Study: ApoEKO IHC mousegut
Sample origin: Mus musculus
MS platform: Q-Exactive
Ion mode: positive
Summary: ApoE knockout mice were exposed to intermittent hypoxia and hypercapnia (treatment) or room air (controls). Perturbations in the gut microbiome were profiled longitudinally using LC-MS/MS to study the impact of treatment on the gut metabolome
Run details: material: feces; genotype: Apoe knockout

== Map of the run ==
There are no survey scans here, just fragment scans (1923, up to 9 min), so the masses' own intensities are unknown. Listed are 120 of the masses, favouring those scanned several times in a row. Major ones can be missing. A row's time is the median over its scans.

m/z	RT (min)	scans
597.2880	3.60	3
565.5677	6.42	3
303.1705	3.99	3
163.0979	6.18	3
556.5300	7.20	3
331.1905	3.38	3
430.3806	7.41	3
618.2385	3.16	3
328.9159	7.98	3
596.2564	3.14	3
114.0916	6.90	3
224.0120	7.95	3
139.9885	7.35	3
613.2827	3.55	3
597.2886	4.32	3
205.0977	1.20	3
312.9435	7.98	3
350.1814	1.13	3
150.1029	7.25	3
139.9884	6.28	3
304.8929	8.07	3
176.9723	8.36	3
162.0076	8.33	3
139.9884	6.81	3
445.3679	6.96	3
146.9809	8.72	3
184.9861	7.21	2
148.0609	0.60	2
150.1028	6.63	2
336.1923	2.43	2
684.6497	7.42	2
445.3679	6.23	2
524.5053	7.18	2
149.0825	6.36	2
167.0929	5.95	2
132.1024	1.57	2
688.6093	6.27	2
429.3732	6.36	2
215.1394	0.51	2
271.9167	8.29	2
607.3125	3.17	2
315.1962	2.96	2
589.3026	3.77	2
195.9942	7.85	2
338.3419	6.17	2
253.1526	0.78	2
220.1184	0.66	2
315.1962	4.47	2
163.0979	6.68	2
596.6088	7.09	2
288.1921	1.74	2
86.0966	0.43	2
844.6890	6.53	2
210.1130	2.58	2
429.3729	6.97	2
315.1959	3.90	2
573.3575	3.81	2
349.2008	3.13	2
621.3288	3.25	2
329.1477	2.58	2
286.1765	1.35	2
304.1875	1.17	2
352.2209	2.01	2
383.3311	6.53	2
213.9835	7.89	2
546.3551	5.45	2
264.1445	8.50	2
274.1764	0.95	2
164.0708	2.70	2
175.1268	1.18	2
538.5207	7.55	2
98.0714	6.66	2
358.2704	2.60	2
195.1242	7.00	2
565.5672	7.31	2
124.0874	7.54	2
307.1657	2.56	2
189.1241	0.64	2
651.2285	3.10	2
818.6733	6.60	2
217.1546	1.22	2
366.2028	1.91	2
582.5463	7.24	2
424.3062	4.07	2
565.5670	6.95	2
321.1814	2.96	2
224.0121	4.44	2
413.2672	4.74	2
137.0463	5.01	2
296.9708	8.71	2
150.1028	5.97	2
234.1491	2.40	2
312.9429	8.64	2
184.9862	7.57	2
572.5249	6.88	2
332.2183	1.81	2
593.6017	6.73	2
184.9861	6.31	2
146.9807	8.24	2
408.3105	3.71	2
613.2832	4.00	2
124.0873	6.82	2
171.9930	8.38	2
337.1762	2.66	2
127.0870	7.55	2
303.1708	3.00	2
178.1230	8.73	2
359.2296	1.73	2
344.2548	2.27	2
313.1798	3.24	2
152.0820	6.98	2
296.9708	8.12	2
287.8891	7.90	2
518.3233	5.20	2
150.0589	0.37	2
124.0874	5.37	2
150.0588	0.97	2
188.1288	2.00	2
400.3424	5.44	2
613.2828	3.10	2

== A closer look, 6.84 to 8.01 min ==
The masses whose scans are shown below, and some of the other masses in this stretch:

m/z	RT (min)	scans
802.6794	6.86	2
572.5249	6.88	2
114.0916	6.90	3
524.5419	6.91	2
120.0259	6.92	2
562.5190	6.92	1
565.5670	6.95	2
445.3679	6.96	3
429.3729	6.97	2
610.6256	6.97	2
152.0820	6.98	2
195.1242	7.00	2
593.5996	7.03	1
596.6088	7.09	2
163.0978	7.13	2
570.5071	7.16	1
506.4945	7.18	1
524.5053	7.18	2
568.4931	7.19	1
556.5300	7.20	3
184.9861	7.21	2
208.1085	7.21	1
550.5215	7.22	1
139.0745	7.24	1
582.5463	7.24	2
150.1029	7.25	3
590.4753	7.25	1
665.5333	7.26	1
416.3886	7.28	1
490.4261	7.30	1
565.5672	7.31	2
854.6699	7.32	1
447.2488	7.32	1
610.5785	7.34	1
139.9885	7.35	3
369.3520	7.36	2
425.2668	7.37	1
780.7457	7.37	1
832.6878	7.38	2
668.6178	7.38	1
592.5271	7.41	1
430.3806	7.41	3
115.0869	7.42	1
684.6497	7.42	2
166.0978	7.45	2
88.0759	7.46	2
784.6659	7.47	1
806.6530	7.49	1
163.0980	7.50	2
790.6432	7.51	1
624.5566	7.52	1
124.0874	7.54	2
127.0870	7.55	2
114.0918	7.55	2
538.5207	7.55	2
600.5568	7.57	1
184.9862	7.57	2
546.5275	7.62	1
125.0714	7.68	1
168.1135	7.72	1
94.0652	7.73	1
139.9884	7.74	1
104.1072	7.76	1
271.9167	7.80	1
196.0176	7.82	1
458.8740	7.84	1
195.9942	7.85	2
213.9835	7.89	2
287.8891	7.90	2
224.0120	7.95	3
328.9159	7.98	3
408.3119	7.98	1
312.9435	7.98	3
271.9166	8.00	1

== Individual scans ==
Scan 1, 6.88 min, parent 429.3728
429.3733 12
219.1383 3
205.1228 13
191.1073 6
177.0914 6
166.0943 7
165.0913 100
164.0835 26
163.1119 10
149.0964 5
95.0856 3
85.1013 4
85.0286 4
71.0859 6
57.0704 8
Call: The ion is C29H49O2+. Likely class: Prenol lipids.
Peak assignments:
  m/z 57.0704 C4H9+
  m/z 71.0859 C5H11+
  m/z 149.0964 C10H13O+
  m/z 163.1119 C11H15O+
  m/z 164.0835 C10H12O2+•
  m/z 165.0913 C10H13O2+
  m/z 177.0914 C11H13O2+
  m/z 191.1073 C12H15O2+
  m/z 205.1228 C13H17O2+
  m/z 429.3733 C29H49O2+ precursor

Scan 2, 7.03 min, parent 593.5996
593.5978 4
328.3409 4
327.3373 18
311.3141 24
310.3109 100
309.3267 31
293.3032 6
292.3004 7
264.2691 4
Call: Likely CCCCCCCCCCCCCCCCCC(=O)NCCNC(=O)CCCCCCCCCCCCCCCCC or a close isomer (C38H76N2O2, [M+H]+). Likely class: Fatty Acyls.
Peak assignments:
  m/z 264.2691 C18H34N+
  m/z 292.3004 C20H38N+
  m/z 309.3267 C20H41N2+
  m/z 310.3109 C20H40NO+
  m/z 327.3373 C20H43N2O+
  m/z 593.5978 C38H77N2O2+ precursor

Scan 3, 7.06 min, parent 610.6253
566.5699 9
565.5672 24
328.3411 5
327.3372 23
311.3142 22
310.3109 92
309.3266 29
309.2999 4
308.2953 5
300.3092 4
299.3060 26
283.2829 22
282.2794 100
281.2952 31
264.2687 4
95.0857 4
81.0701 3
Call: Appears at about the same time as scan 2, and the two masses fit one molecule, C38H76N2O2, as [M+H]+ there and [M+NH4]+ here. The ion is then C38H80N3O2+.
Peak assignments:
  m/z 281.2952 C18H37N2+
  m/z 282.2794 C18H36NO+
  m/z 299.3060 C18H39N2O+
  m/z 308.2953 C20H38NO+
  m/z 309.3266 C20H41N2+
  m/z 310.3109 C20H40NO+
  m/z 327.3372 C20H43N2O+
  m/z 565.5672 C36H73N2O2+ (C2H7N lost)

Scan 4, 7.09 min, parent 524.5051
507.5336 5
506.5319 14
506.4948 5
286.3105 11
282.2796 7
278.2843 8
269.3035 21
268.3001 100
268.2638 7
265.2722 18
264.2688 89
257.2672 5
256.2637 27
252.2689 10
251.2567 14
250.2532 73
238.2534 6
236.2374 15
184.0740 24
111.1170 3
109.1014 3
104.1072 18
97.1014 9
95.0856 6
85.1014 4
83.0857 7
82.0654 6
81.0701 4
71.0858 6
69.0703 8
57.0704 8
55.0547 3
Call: ceramide; Cer 33:1;O2; C33H65NO3; [M+H]+. Only the total of carbons and double bonds is known.
Peak assignments:
  m/z 57.0704 C4H9+
  m/z 69.0703 C5H9+
  m/z 71.0858 C5H11+
  m/z 81.0701 C6H9+
  m/z 82.0654 C5H8N+
  m/z 83.0857 C6H11+
  m/z 85.1014 C6H13+
  m/z 95.0856 C7H11+
  m/z 97.1014 C7H13+
  m/z 236.2374 C16H30N+
  m/z 238.2534 C16H32N+
  m/z 250.2532 C17H32N+
  m/z 252.2689 C17H34N+
  m/z 256.2637 C16H34NO+
  m/z 264.2688 C18H34N+
  m/z 268.2638 C17H34NO+
  m/z 268.3001 C18H38N+
  m/z 278.2843 C19H36N+
  m/z 282.2796 C18H36NO+
  m/z 286.3105 C18H40NO+
  m/z 506.4948 C33H64NO2+ (H2O lost)

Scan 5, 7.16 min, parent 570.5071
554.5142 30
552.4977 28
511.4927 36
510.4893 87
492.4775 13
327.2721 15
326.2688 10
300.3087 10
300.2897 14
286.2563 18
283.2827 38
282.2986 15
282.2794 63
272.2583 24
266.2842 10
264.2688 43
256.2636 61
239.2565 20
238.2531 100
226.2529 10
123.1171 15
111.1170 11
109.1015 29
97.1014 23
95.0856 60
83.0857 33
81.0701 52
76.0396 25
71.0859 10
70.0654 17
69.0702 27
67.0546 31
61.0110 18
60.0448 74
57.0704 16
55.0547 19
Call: Tentative composition C34H68NO5+.
Peak assignments:
  m/z 55.0547 C4H7+
  m/z 57.0704 C4H9+
  m/z 60.0448 C2H6NO+
  m/z 67.0546 C5H7+
  m/z 69.0702 C5H9+
  m/z 70.0654 C4H8N+
  m/z 71.0859 C5H11+
  m/z 76.0396 C2H6NO2+
  m/z 81.0701 C6H9+
  m/z 83.0857 C6H11+
  m/z 95.0856 C7H11+
  m/z 97.1014 C7H13+
  m/z 109.1015 C8H13+
  m/z 111.1170 C8H15+
  m/z 123.1171 C9H15+
  m/z 226.2529 C15H32N+
  m/z 238.2531 C16H32N+
  m/z 256.2636 C16H34NO+
  m/z 264.2688 C18H34N+
  m/z 266.2842 C18H36N+
  m/z 272.2583 C16H34NO2+
  m/z 282.2794 C18H36NO+
  m/z 300.2897 C18H38NO2+
  m/z 326.2688 C19H36NO3+
  m/z 492.4775 C32H62NO2+ (C2H6O3 lost)
  m/z 510.4893 C32H64NO3+ (C2H4O2 lost)
  m/z 552.4977 C34H66NO4+ (H2O lost)
Ranked candidates for C34H67NO5 [M+H]+:
  CCCCCCCCCCCCCCC(OC(C)=O)C(=O)NC(CO)C(O)CCCCCCCCCCCCC (in silico) 0.11
  something else 0.89

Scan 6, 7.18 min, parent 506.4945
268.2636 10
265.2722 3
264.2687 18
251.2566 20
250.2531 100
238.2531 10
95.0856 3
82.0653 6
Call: Appears at about the same time as scan 4, and together they fit one molecule, C33H65NO3, as [M+H]+ there and [M+H-H2O]+ here. So this ion is probably C33H64NO2+.
Peak assignments:
  m/z 82.0653 C5H8N+
  m/z 238.2531 C16H32N+
  m/z 250.2531 C17H32N+
  m/z 264.2687 C18H34N+
  m/z 268.2636 C17H34NO+

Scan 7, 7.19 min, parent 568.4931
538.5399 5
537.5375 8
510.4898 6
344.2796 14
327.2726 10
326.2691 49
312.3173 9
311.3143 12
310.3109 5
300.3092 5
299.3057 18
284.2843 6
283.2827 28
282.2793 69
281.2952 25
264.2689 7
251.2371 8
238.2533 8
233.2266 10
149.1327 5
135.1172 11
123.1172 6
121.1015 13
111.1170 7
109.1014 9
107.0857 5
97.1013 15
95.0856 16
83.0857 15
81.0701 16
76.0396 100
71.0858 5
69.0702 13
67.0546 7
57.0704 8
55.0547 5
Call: Ion C34H66NO5+, likely [M+H]+ of C34H65NO5; structure open.
Peak assignments:
  m/z 55.0547 C4H7+
  m/z 57.0704 C4H9+
  m/z 67.0546 C5H7+
  m/z 69.0702 C5H9+
  m/z 71.0858 C5H11+
  m/z 76.0396 C2H6NO2+
  m/z 81.0701 C6H9+
  m/z 83.0857 C6H11+
  m/z 95.0856 C7H11+
  m/z 97.1013 C7H13+
  m/z 107.0857 C8H11+
  m/z 109.1014 C8H13+
  m/z 111.1170 C8H15+
  m/z 121.1015 C9H13+
  m/z 123.1172 C9H15+
  m/z 135.1172 C10H15+
  m/z 149.1327 C11H17+
  m/z 233.2266 C17H29+
  m/z 238.2533 C16H32N+
  m/z 251.2371 C17H31O+
  m/z 264.2689 C18H34N+
  m/z 282.2793 C18H36NO+
  m/z 310.3109 C20H40NO+
  m/z 326.2691 C19H36NO3+
  m/z 344.2796 C19H38NO4+
  m/z 510.4898 C32H64NO3+ (C2H2O2 lost)
Ranked candidates for C34H65NO5 [M+H]+:
  CC(C)CCCCCCCCCCCC(=O)OC(CCCCCCCCCCCC(C)C)CC(=O)NCC(=O)O 0.48
  something else 0.52

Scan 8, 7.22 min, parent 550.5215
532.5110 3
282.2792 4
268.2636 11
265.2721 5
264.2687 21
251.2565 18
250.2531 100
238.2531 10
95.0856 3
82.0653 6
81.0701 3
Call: Ion C35H68NO3+, likely [M+H]+ of C35H67NO3; structure open. Likely class: Sphingolipids.
Peak assignments:
  m/z 82.0653 C5H8N+
  m/z 238.2531 C16H32N+
  m/z 250.2531 C17H32N+
  m/z 264.2687 C18H34N+
  m/z 268.2636 C17H34NO+

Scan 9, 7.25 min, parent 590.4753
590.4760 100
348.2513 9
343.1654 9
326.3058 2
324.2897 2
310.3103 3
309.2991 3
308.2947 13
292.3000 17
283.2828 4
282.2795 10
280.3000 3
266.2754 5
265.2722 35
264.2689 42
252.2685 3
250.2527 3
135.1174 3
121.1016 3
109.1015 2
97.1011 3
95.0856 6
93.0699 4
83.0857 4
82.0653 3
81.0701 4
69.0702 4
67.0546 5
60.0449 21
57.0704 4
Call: Appears at about the same time as scan 7, and together they fit one molecule, C34H65NO5, as [M+H]+ there and [M+Na]+ here. Tentatively CC(C)CCCCCCCCCCCC(=O)OC(CCCCCCCCCCCC(C)C)CC(=O)NCC(=O)O or a related isomer (C34H65NO5, [M+Na]+). Likely class: Carboxylic acids and derivatives. This ion alone may not settle the call.
Peak assignments:
  m/z 57.0704 C4H9+
  m/z 60.0449 C2H6NO+
  m/z 67.0546 C5H7+
  m/z 69.0702 C5H9+
  m/z 81.0701 C6H9+
  m/z 82.0653 C5H8N+
  m/z 83.0857 C6H11+
  m/z 93.0699 C7H9+
  m/z 95.0856 C7H11+
  m/z 97.1011 C7H13+
  m/z 109.1015 C8H13+
  m/z 121.1016 C9H13+
  m/z 135.1174 C10H15+
  m/z 250.2527 C17H32N+
  m/z 252.2685 C17H34N+
  m/z 264.2689 C18H34N+
  m/z 280.3000 C19H38N+
  m/z 282.2795 C18H36NO+
  m/z 292.3000 C20H38N+
  m/z 308.2947 C20H38NO+
  m/z 310.3103 C20H40NO+
  m/z 324.2897 C20H38NO2+
  m/z 326.3058 C20H40NO2+
  m/z 348.2513 C19H35NNaO3+
  m/z 590.4760 C34H65NNaO5+ precursor

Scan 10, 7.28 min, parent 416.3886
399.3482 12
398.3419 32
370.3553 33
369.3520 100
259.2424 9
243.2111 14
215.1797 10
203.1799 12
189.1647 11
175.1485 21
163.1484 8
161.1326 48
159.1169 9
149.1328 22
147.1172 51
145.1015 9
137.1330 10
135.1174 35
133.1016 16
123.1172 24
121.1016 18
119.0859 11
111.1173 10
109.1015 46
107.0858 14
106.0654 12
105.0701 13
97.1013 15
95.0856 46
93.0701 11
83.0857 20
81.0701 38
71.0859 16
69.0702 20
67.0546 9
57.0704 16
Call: Ion C28H50NO+, likely [M+H]+ of C28H49NO; structure open. Likely class: Steroids and steroid derivatives.
Peak assignments:
  m/z 57.0704 C4H9+
  m/z 67.0546 C5H7+
  m/z 69.0702 C5H9+
  m/z 71.0859 C5H11+
  m/z 81.0701 C6H9+
  m/z 83.0857 C6H11+
  m/z 93.0701 C7H9+
  m/z 95.0856 C7H11+
  m/z 97.1013 C7H13+
  m/z 105.0701 C8H9+
  m/z 106.0654 C7H8N+
  m/z 107.0858 C8H11+
  m/z 109.1015 C8H13+
  m/z 111.1173 C8H15+
  m/z 119.0859 C9H11+
  m/z 121.1016 C9H13+
  m/z 123.1172 C9H15+
  m/z 133.1016 C10H13+
  m/z 135.1174 C10H15+
  m/z 137.1330 C10H17+
  m/z 145.1015 C11H13+
  m/z 147.1172 C11H15+
  m/z 149.1328 C11H17+
  m/z 159.1169 C12H15+
  m/z 161.1326 C12H17+
  m/z 163.1484 C12H19+
  m/z 175.1485 C13H19+
  m/z 189.1647 C14H21+
  m/z 203.1799 C15H23+
  m/z 215.1797 C16H23+
  m/z 243.2111 C18H27+
  m/z 259.2424 C19H31+
  m/z 369.3520 C27H45+ (CH5NO lost)
Ranked candidates for C28H49NO [M+H]+:
  CC(C)CCCC(C)C1CCC2C3C(CN)C=C4CC(O)CCC4(C)C3CCC12C 0.05
  CONC1CCC2(C)C(=CCC3C2CCC2(C)C(C(C)CCCC(C)C)CCC32)C1 (in silico) 0.04
  CC(C)CCCC(C)C1CCC2C3CC=C4CC(O)CCC4(CCN)C3CCC12C 0.03
  CC(C)CCCC(C)C1CCC2C3CC=C4CC(NCO)CCC4(C)C3CCC12C (in silico) 0.03
  CC(C)CCCC(C)C1CCC2C3CC=C4CC(OCN)CCC4(C)C3CCC12C (in silico) 0.03
  something else 0.82

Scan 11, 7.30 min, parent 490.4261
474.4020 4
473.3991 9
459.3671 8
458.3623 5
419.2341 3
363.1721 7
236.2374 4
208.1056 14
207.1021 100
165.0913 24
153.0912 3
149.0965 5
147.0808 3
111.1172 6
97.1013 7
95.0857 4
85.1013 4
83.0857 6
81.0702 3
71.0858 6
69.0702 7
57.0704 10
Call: Putatively alpha-TOCHOPHERYL ACETATE (C31H52O3, [M+NH4]+): CC(=O)Oc1c(C)c(C)c2c(c1C)CCC(C)(CCCC(C)CCCC(C)CCCC(C)C)O2 The spectrum does not place double bonds or branches. Class: Lipids and lipid-like molecules / Prenol lipids.
Peak assignments:
  m/z 57.0704 C4H9+
  m/z 69.0702 C5H9+
  m/z 71.0858 C5H11+
  m/z 81.0702 C6H9+
  m/z 83.0857 C6H11+
  m/z 85.1013 C6H13+
  m/z 97.1013 C7H13+
  m/z 111.1172 C8H15+
  m/z 147.0808 C10H11O+
  m/z 149.0965 C10H13O+
  m/z 153.0912 C9H13O2+
  m/z 165.0913 C10H13O2+
  m/z 207.1021 C12H15O3+

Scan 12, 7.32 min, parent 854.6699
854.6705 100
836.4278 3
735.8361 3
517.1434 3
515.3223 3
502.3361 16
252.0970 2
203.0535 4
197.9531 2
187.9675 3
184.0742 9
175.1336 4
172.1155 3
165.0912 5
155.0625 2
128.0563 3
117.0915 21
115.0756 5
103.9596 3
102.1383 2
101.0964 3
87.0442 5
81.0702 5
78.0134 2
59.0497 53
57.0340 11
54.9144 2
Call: Lipid HexCer 41:0;O4 (C47H93NO10, [M+Na]+); chains and positions are not fixed. This ion alone may not settle the call.
Peak assignments:
  m/z 57.0340 C3H5O+
  m/z 59.0497 C3H7O+
  m/z 81.0702 C6H9+
  m/z 87.0442 C4H7O2+
  m/z 101.0964 C6H13O+
  m/z 115.0756 C6H11O2+
  m/z 117.0915 C6H13O2+
  m/z 165.0912 C10H13O2+
  m/z 175.1336 C9H19O3+
  m/z 203.0535 C6H12NaO6+
  m/z 502.3361 C24H49NNaO8+
  m/z 515.3223 C25H48NaO9+
  m/z 854.6705 C47H93NNaO10+ precursor

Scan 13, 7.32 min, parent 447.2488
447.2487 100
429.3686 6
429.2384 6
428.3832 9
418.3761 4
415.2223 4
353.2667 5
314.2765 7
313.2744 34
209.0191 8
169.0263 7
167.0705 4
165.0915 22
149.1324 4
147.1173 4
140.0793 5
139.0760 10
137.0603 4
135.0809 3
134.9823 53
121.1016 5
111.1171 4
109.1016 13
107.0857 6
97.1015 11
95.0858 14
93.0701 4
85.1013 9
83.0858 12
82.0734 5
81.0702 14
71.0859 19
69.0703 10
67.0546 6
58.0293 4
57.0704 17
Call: Precursor loses H2O to 429.2384. Small ions: 149.1324 C11H17+, 147.1173 C11H15+, 139.0760 C8H11O2+, 137.0603 C8H9O2+, 135.0809 C9H11O+, 121.1016 C9H13+, 111.1171 C8H15+, 109.1016 C8H13+, 107.0857 C8H11+, 97.1015 C7H13+, 95.0858 C7H11+, 93.0701 C7H9+, 85.1013 C6H13+, 83.0858 C6H11+, 81.0702 C6H9+, 71.0859 C5H11+, 69.0703 C5H9+, 67.0546 C5H7+, 58.0293 C2H4NO+, 57.0704 C4H9+. Tentative formulas, best first: C20H41NaO7P+ 0.38. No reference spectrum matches.

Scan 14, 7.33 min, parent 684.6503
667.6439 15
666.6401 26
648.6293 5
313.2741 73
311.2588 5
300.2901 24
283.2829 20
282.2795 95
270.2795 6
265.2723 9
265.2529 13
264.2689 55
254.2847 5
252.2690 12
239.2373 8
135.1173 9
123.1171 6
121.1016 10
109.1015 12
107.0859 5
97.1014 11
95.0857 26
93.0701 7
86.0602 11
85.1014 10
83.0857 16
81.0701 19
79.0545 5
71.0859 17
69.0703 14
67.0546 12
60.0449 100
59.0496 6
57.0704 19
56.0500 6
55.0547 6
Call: The ion is C42H86NO5+. Likely class: Sphingolipids.
Peak assignments:
  m/z 55.0547 C4H7+
  m/z 56.0500 C3H6N+
  m/z 57.0704 C4H9+
  m/z 59.0496 C3H7O+
  m/z 60.0449 C2H6NO+
  m/z 67.0546 C5H7+
  m/z 69.0703 C5H9+
  m/z 71.0859 C5H11+
  m/z 79.0545 C6H7+
  m/z 81.0701 C6H9+
  m/z 83.0857 C6H11+
  m/z 85.1014 C6H13+
  m/z 86.0602 C4H8NO+
  m/z 93.0701 C7H9+
  m/z 95.0857 C7H11+
  m/z 97.1014 C7H13+
  m/z 107.0859 C8H11+
  m/z 109.1015 C8H13+
  m/z 121.1016 C9H13+
  m/z 123.1171 C9H15+
  m/z 135.1173 C10H15+
  m/z 239.2373 C16H31O+
  m/z 252.2690 C17H34N+
  m/z 254.2847 C17H36N+
  m/z 264.2689 C18H34N+
  m/z 265.2529 C18H33O+
  m/z 270.2795 C17H36NO+
  m/z 282.2795 C18H36NO+
  m/z 300.2901 C18H38NO2+
  m/z 311.2588 C19H35O3+
  m/z 313.2741 C19H37O3+
  m/z 648.6293 C42H82NO3+ (2 H2O lost)
  m/z 666.6401 C42H84NO4+ (H2O lost)

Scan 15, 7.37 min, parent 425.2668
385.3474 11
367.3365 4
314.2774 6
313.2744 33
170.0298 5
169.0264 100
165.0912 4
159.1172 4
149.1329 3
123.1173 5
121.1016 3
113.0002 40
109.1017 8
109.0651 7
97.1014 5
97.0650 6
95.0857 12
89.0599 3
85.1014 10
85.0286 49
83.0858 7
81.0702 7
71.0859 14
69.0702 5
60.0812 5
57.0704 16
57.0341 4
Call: Tentative composition C20H42O7P+.
Peak assignments:
  m/z 57.0704 C4H9+
  m/z 69.0702 C5H9+
  m/z 71.0859 C5H11+
  m/z 81.0702 C6H9+
  m/z 83.0858 C6H11+
  m/z 85.0286 C4H5O2+
  m/z 85.1014 C6H13+
  m/z 95.0857 C7H11+
  m/z 97.0650 C6H9O+
  m/z 97.1014 C7H13+
  m/z 109.0651 C7H9O+
  m/z 109.1017 C8H13+
  m/z 113.0002 CH6O4P+
  m/z 123.1173 C9H15+
  m/z 165.0912 C10H13O2+
  m/z 169.0264 C4H10O5P+
  m/z 313.2744 C19H37O3+
Ranked candidates for C20H41O7P [M+H]+:
  CCCCCCCCCCCCCCCC(=O)OCC(O)COP(=O)(O)OC 0.29
  something else 0.71

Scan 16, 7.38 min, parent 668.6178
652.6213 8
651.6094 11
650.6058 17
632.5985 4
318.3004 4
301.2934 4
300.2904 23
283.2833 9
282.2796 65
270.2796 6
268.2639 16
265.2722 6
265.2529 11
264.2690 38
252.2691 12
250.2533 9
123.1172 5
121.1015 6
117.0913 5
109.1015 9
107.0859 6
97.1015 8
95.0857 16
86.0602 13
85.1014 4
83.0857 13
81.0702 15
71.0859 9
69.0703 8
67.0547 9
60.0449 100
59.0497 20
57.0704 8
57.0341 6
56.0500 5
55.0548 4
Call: C41H82NO5+ fits the precursor's mass; [M+H]+ of C41H81NO5. Structure not assigned.
Peak assignments:
  m/z 55.0548 C4H7+
  m/z 56.0500 C3H6N+
  m/z 57.0341 C3H5O+
  m/z 57.0704 C4H9+
  m/z 59.0497 C3H7O+
  m/z 60.0449 C2H6NO+
  m/z 67.0547 C5H7+
  m/z 69.0703 C5H9+
  m/z 71.0859 C5H11+
  m/z 81.0702 C6H9+
  m/z 83.0857 C6H11+
  m/z 85.1014 C6H13+
  m/z 86.0602 C4H8NO+
  m/z 95.0857 C7H11+
  m/z 97.1015 C7H13+
  m/z 107.0859 C8H11+
  m/z 109.1015 C8H13+
  m/z 117.0913 C6H13O2+
  m/z 121.1015 C9H13+
  m/z 123.1172 C9H15+
  m/z 250.2533 C17H32N+
  m/z 252.2691 C17H34N+
  m/z 264.2690 C18H34N+
  m/z 265.2529 C18H33O+
  m/z 268.2639 C17H34NO+
  m/z 270.2796 C17H36NO+
  m/z 282.2796 C18H36NO+
  m/z 300.2904 C18H38NO2+
  m/z 318.3004 C18H40NO3+
  m/z 632.5985 C41H78NO3+ (2 H2O lost)

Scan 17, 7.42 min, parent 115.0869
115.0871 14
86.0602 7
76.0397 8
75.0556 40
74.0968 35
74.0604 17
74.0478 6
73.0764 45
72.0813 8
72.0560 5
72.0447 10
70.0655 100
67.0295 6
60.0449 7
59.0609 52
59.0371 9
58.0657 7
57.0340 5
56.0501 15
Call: Ion C5H11N2O+, likely [M+H]+ of C5H10N2O; structure open.
Peak assignments:
  m/z 56.0501 C3H6N+ (C2H5NO lost)
  m/z 57.0340 C3H5O+ (C2H6N2 lost)
  m/z 58.0657 C3H8N+ (C2H3NO lost)
  m/z 59.0609 C2H7N2+ (C3H4O lost)
  m/z 60.0449 C2H6NO+ (C3H5N lost)
  m/z 67.0295 C3H3N2+
  m/z 70.0655 C4H8N+ (CH3NO lost)
  m/z 72.0447 C3H6NO+ (C2H5N lost)
  m/z 72.0813 C4H10N+ (HNCO lost)
  m/z 73.0764 C3H9N2+ (C2H2O lost)
  m/z 74.0604 C3H8NO+ (C2H3N lost)
  m/z 75.0556 C2H7N2O+ (C3H4 lost)
  m/z 86.0602 C4H8NO+ (CH3N lost)
  m/z 115.0871 C5H11N2O+ precursor

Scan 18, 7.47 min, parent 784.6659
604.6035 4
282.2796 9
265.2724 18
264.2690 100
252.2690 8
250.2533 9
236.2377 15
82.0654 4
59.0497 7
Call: Fragments are those of a hexosylceramide. Mass fits HexCer 18:1;O2/22:0, C46H89NO8, as [M+H]+. Double-bond positions are not determined.
Peak assignments:
  m/z 59.0497 C3H7O+
  m/z 82.0654 C5H8N+
  m/z 236.2377 C16H30N+
  m/z 250.2533 C17H32N+
  m/z 252.2690 C17H34N+
  m/z 264.2690 C18H34N+
  m/z 282.2796 C18H36NO+

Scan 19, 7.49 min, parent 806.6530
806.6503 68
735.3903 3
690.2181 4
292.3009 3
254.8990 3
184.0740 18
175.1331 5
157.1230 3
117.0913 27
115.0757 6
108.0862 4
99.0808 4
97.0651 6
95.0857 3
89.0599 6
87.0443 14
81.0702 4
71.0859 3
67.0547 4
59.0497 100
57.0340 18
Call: Probably HexCer 40:1;O2, C46H89NO8, as [M+Na]+. This ion alone may not settle the call.
Peak assignments:
  m/z 57.0340 C3H5O+
  m/z 59.0497 C3H7O+
  m/z 87.0443 C4H7O2+
  m/z 97.0651 C6H9O+
  m/z 115.0757 C6H11O2+
  m/z 117.0913 C6H13O2+
  m/z 175.1331 C9H19O3+
  m/z 806.6503 C46H89NNaO8+ precursor

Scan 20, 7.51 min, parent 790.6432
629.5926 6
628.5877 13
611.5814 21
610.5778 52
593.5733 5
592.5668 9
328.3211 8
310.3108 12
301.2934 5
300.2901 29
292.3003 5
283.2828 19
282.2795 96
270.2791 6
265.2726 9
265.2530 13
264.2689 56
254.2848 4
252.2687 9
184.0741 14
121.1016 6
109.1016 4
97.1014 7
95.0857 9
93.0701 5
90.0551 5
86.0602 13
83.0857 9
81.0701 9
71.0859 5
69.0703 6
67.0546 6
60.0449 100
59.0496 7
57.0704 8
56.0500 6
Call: Ion C44H88NO10+, likely [M+H]+ of C44H87NO10; structure open.
Peak assignments:
  m/z 56.0500 C3H6N+
  m/z 57.0704 C4H9+
  m/z 59.0496 C3H7O+
  m/z 60.0449 C2H6NO+
  m/z 67.0546 C5H7+
  m/z 69.0703 C5H9+
  m/z 71.0859 C5H11+
  m/z 81.0701 C6H9+
  m/z 83.0857 C6H11+
  m/z 86.0602 C4H8NO+
  m/z 90.0551 C3H8NO2+
  m/z 93.0701 C7H9+
  m/z 95.0857 C7H11+
  m/z 97.1014 C7H13+
  m/z 121.1016 C9H13+
  m/z 252.2687 C17H34N+
  m/z 254.2848 C17H36N+
  m/z 264.2689 C18H34N+
  m/z 265.2530 C18H33O+
  m/z 270.2791 C17H36NO+
  m/z 282.2795 C18H36NO+
  m/z 292.3003 C20H38N+
  m/z 300.2901 C18H38NO2+
  m/z 310.3108 C20H40NO+
  m/z 328.3211 C20H42NO2+
  m/z 592.5668 C38H74NO3+
  m/z 610.5778 C38H76NO4+
  m/z 628.5877 C38H78NO5+

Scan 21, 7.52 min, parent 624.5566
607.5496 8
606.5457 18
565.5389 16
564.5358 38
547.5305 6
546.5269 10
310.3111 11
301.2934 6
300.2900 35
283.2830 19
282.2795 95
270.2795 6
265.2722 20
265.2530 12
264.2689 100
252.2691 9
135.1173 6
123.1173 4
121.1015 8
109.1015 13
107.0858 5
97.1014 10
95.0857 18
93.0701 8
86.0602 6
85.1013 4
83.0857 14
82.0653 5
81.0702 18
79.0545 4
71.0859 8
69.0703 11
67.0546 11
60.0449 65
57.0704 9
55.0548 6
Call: Ion C38H74NO5+, likely [M+H]+ of C38H73NO5; structure open.
Peak assignments:
  m/z 55.0548 C4H7+
  m/z 57.0704 C4H9+
  m/z 60.0449 C2H6NO+
  m/z 67.0546 C5H7+
  m/z 69.0703 C5H9+
  m/z 71.0859 C5H11+
  m/z 81.0702 C6H9+
  m/z 82.0653 C5H8N+
  m/z 83.0857 C6H11+
  m/z 86.0602 C4H8NO+
  m/z 93.0701 C7H9+
  m/z 95.0857 C7H11+
  m/z 97.1014 C7H13+
  m/z 107.0858 C8H11+
  m/z 109.1015 C8H13+
  m/z 121.1015 C9H13+
  m/z 135.1173 C10H15+
  m/z 252.2691 C17H34N+
  m/z 264.2689 C18H34N+
  m/z 265.2530 C18H33O+
  m/z 270.2795 C17H36NO+
  m/z 282.2795 C18H36NO+
  m/z 300.2900 C18H38NO2+
  m/z 310.3111 C20H40NO+
  m/z 546.5269 C36H68NO2+ (C2H6O3 lost)
  m/z 564.5358 C36H70NO3+ (C2H4O2 lost)
  m/z 606.5457 C38H72NO4+ (H2O lost)

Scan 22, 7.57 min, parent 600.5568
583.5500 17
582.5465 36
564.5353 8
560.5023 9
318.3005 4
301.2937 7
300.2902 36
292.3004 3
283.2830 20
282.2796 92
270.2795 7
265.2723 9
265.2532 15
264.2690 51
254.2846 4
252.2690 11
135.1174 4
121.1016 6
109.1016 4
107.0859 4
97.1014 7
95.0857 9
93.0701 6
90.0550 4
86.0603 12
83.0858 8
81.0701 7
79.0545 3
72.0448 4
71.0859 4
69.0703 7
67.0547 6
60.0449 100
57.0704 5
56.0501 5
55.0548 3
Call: The ion is C36H74NO5+.
Peak assignments:
  m/z 56.0501 C3H6N+
  m/z 57.0704 C4H9+
  m/z 60.0449 C2H6NO+
  m/z 67.0547 C5H7+
  m/z 69.0703 C5H9+
  m/z 71.0859 C5H11+
  m/z 81.0701 C6H9+
  m/z 83.0858 C6H11+
  m/z 86.0603 C4H8NO+
  m/z 90.0550 C3H8NO2+
  m/z 93.0701 C7H9+
  m/z 95.0857 C7H11+
  m/z 97.1014 C7H13+
  m/z 121.1016 C9H13+
  m/z 135.1174 C10H15+
  m/z 252.2690 C17H34N+
  m/z 264.2690 C18H34N+
  m/z 265.2532 C18H33O+
  m/z 270.2795 C17H36NO+
  m/z 282.2796 C18H36NO+
  m/z 300.2902 C18H38NO2+
  m/z 318.3005 C18H40NO3+
  m/z 564.5353 C36H70NO3+ (2 H2O lost)
  m/z 582.5465 C36H72NO4+ (H2O lost)

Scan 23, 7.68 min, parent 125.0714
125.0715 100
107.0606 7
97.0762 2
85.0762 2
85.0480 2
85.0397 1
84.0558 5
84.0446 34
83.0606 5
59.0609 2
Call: The ion is C6H9N2O+.
Peak assignments:
  m/z 59.0609 C2H7N2+ (C4H2O lost)
  m/z 83.0606 C4H7N2+ (C2H2O lost)
  m/z 84.0446 C4H6NO+ (C2H3N lost)
  m/z 97.0762 C5H9N2+ (CO lost)
  m/z 107.0606 C6H7N2+ (H2O lost)
  m/z 125.0715 C6H9N2O+ precursor

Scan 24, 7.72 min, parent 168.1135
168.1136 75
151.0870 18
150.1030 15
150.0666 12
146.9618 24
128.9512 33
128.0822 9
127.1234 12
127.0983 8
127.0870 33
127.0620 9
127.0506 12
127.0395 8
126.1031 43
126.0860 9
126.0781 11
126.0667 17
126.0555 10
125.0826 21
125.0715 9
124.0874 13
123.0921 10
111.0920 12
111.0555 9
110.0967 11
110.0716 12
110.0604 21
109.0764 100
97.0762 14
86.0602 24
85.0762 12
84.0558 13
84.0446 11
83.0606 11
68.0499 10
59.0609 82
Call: The ion is C8H14N3O+.
Peak assignments:
  m/z 59.0609 C2H7N2+
  m/z 68.0499 C4H6N+
  m/z 83.0606 C4H7N2+ (C4H7NO lost)
  m/z 84.0446 C4H6NO+ (C4H8N2 lost)
  m/z 84.0558 C3H6N3+ (C5H8O lost)
  m/z 85.0762 C4H9N2+ (C4H5NO lost)
  m/z 86.0602 C4H8NO+ (C4H6N2 lost)
  m/z 97.0762 C5H9N2+ (C3H5NO lost)
  m/z 109.0764 C6H9N2+ (C2H5NO lost)
  m/z 110.0604 C6H8NO+ (C2H6N2 lost)
  m/z 110.0716 C5H8N3+ (C3H6O lost)
  m/z 110.0967 C7H12N+ (CH2N2O lost)
  m/z 111.0555 C5H7N2O+ (C3H7N lost)
  m/z 111.0920 C6H11N2+ (C2H3NO lost)
  m/z 123.0921 C7H11N2+ (CH3NO lost)
  m/z 124.0874 C6H10N3+ (C2H4O lost)
  m/z 125.0715 C6H9N2O+ (C2H5N lost)
  m/z 126.0667 C5H8N3O+ (C3H6 lost)
  m/z 126.1031 C6H12N3+ (C2H2O lost)
  m/z 127.0870 C6H11N2O+ (C2H3N lost)
  m/z 128.0822 C5H10N3O+ (C3H4 lost)
  m/z 150.1030 C8H12N3+ (H2O lost)
  m/z 151.0870 C8H11N2O+ (NH3 lost)
  m/z 168.1136 C8H14N3O+ precursor

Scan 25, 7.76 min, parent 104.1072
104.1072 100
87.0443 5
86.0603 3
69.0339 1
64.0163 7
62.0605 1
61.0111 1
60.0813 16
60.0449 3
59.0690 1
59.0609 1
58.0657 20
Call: Tentatively Choline, C[N+](C)(C)CCO or a related isomer (C5H14NO, [M]+).
Peak assignments:
  m/z 58.0657 C3H8N+ (C2H6O lost)
  m/z 60.0449 C2H6NO+ (C3H8 lost)
  m/z 60.0813 C3H10N+ (C2H4O lost)
  m/z 62.0605 C2H8NO+ (C3H6 lost)
  m/z 104.1072 C5H14NO+ precursor
Ranked candidates for C5H14NO [M]+:
  Choline, C[N+](C)(C)CCO 0.47
  something else 0.53

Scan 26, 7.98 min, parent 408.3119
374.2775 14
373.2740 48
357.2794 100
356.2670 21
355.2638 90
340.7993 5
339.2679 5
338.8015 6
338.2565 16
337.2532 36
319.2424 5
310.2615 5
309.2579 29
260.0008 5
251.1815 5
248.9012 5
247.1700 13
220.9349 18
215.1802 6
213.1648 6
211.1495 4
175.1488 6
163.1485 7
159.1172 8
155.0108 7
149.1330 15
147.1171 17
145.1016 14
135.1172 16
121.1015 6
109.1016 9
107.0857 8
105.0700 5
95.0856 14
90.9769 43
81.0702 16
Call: The ion is C24H42NO4+.
Peak assignments:
  m/z 81.0702 C6H9+
  m/z 95.0856 C7H11+
  m/z 105.0700 C8H9+
  m/z 107.0857 C8H11+
  m/z 109.1016 C8H13+
  m/z 121.1015 C9H13+
  m/z 135.1172 C10H15+
  m/z 145.1016 C11H13+
  m/z 147.1171 C11H15+
  m/z 149.1330 C11H17+
  m/z 159.1172 C12H15+
  m/z 163.1485 C12H19+
  m/z 175.1488 C13H19+
  m/z 211.1495 C16H19+
  m/z 213.1648 C16H21+
  m/z 215.1802 C16H23+
  m/z 247.1700 C16H23O2+
  m/z 309.2579 C23H33+
  m/z 319.2424 C24H31+
  m/z 337.2532 C24H33O+
  m/z 355.2638 C24H35O2+ (2 H2O + NH3 lost)
  m/z 373.2740 C24H37O3+ (H2O + NH3 lost)

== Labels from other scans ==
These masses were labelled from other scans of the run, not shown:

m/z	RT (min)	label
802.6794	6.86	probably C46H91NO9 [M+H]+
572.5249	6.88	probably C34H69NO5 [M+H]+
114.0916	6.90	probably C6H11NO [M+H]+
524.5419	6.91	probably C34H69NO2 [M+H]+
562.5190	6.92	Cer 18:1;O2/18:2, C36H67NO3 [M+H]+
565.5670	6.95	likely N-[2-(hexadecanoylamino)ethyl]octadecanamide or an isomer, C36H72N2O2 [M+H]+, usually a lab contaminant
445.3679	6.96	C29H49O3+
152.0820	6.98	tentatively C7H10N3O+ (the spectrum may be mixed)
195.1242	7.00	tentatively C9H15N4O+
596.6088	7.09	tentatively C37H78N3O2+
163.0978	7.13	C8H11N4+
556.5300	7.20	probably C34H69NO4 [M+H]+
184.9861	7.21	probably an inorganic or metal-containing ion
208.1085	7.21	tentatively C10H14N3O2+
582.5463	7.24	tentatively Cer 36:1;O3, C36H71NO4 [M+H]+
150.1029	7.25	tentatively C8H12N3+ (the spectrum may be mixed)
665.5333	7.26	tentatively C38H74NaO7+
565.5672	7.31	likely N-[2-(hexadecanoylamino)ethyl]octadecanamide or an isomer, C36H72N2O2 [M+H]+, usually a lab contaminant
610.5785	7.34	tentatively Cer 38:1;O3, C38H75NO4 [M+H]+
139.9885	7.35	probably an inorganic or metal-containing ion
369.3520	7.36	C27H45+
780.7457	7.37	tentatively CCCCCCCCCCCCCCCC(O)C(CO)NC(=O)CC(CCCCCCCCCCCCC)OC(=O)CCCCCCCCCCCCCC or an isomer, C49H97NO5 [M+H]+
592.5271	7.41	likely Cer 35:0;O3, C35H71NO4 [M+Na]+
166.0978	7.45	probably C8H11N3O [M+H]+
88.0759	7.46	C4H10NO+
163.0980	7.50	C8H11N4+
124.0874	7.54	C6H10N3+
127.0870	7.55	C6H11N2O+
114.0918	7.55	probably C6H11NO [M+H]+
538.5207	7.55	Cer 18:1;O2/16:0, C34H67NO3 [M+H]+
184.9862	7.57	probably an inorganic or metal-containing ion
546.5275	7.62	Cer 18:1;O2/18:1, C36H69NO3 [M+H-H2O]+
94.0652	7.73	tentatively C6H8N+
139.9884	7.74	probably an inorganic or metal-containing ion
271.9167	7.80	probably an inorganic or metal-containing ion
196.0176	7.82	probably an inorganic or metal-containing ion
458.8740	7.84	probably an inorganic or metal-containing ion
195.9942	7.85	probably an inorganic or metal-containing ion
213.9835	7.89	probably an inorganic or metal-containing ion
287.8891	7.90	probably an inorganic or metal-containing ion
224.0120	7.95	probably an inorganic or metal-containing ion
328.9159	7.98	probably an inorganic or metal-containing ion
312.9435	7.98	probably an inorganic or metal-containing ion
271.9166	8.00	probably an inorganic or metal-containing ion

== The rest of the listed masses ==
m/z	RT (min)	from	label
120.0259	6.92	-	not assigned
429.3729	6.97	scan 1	C29H49O2+
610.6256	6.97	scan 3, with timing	probably [M+NH4]+ of the molecule that gives 593.5996 (C38H76N2O2), usually a lab contaminant
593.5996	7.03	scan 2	likely CCCCCCCCCCCCCCCCCC(=O)NCCNC(=O)CCCCCCCCCCCCCCCCC or an isomer, C38H76N2O2 [M+H]+, usually a lab contaminant
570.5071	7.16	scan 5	tentatively C34H68NO5+
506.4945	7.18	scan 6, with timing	probably [M+H-H2O]+ of the molecule that gives 524.5053 (Cer 33:1;O2)
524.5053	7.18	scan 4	Cer 33:1;O2, C33H65NO3 [M+H]+
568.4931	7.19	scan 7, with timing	probably [M+H]+ of the molecule that gives 590.4753 (C34H65NO5)
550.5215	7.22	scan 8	probably C35H67NO3 [M+H]+
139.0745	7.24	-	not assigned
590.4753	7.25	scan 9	tentatively CC(C)CCCCCCCCCCCC(=O)OC(CCCCCCCCCCCC(C)C)CC(=O)NCC(=O)O or an isomer, C34H65NO5 [M+Na]+
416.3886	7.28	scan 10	probably C28H49NO [M+H]+
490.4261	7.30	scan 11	putatively alpha-TOCHOPHERYL ACETATE or an isomer, C31H52O3 [M+NH4]+
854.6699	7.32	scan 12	likely HexCer 41:0;O4, C47H93NO10 [M+Na]+
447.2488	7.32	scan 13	not assigned
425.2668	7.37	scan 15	tentatively C20H42O7P+
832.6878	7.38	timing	probably [M+H]+ of the molecule that gives 854.6699 (likely HexCer 41:0;O4)
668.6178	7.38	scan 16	probably C41H81NO5 [M+H]+
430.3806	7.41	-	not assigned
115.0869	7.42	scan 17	probably C5H10N2O [M+H]+
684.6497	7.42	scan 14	C42H86NO5+
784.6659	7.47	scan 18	HexCer 18:1;O2/22:0, C46H89NO8 [M+H]+
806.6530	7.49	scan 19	likely HexCer 40:1;O2, C46H89NO8 [M+Na]+
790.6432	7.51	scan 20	probably C44H87NO10 [M+H]+
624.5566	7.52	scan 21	probably C38H73NO5 [M+H]+
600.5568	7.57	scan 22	C36H74NO5+
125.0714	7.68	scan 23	C6H9N2O+
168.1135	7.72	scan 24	C8H14N3O+
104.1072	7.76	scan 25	tentatively Choline or an isomer, C5H14NO [M]+
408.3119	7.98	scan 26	C24H42NO4+

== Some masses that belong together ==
- At 7.03 min, 2 masses probably come from one molecule, likely CCCCCCCCCCCCCCCCCC(=O)NCCNC(=O)CCCCCCCCCCCCCCCCC or an isomer (C38H76N2O2), usually a lab contaminant: 593.5996 [M+H]+ and 610.6256 [M+NH4]+.
- At 7.18 min, 2 masses probably come from one molecule, Cer 33:1;O2 (C33H65NO3): 524.5053 [M+H]+ and 506.4945 [M+H-H2O]+.
- At 7.25 min, 2 masses probably come from one molecule, tentatively CC(C)CCCCCCCCCCCC(=O)OC(CCCCCCCCCCCC(C)C)CC(=O)NCC(=O)O or an isomer (C34H65NO5): 590.4753 [M+Na]+ and 568.4931 [M+H]+.
- At 7.32 min, 2 masses probably come from one molecule, likely HexCer 41:0;O4 (C47H93NO10): 854.6699 [M+Na]+ and 832.6878 [M+H]+.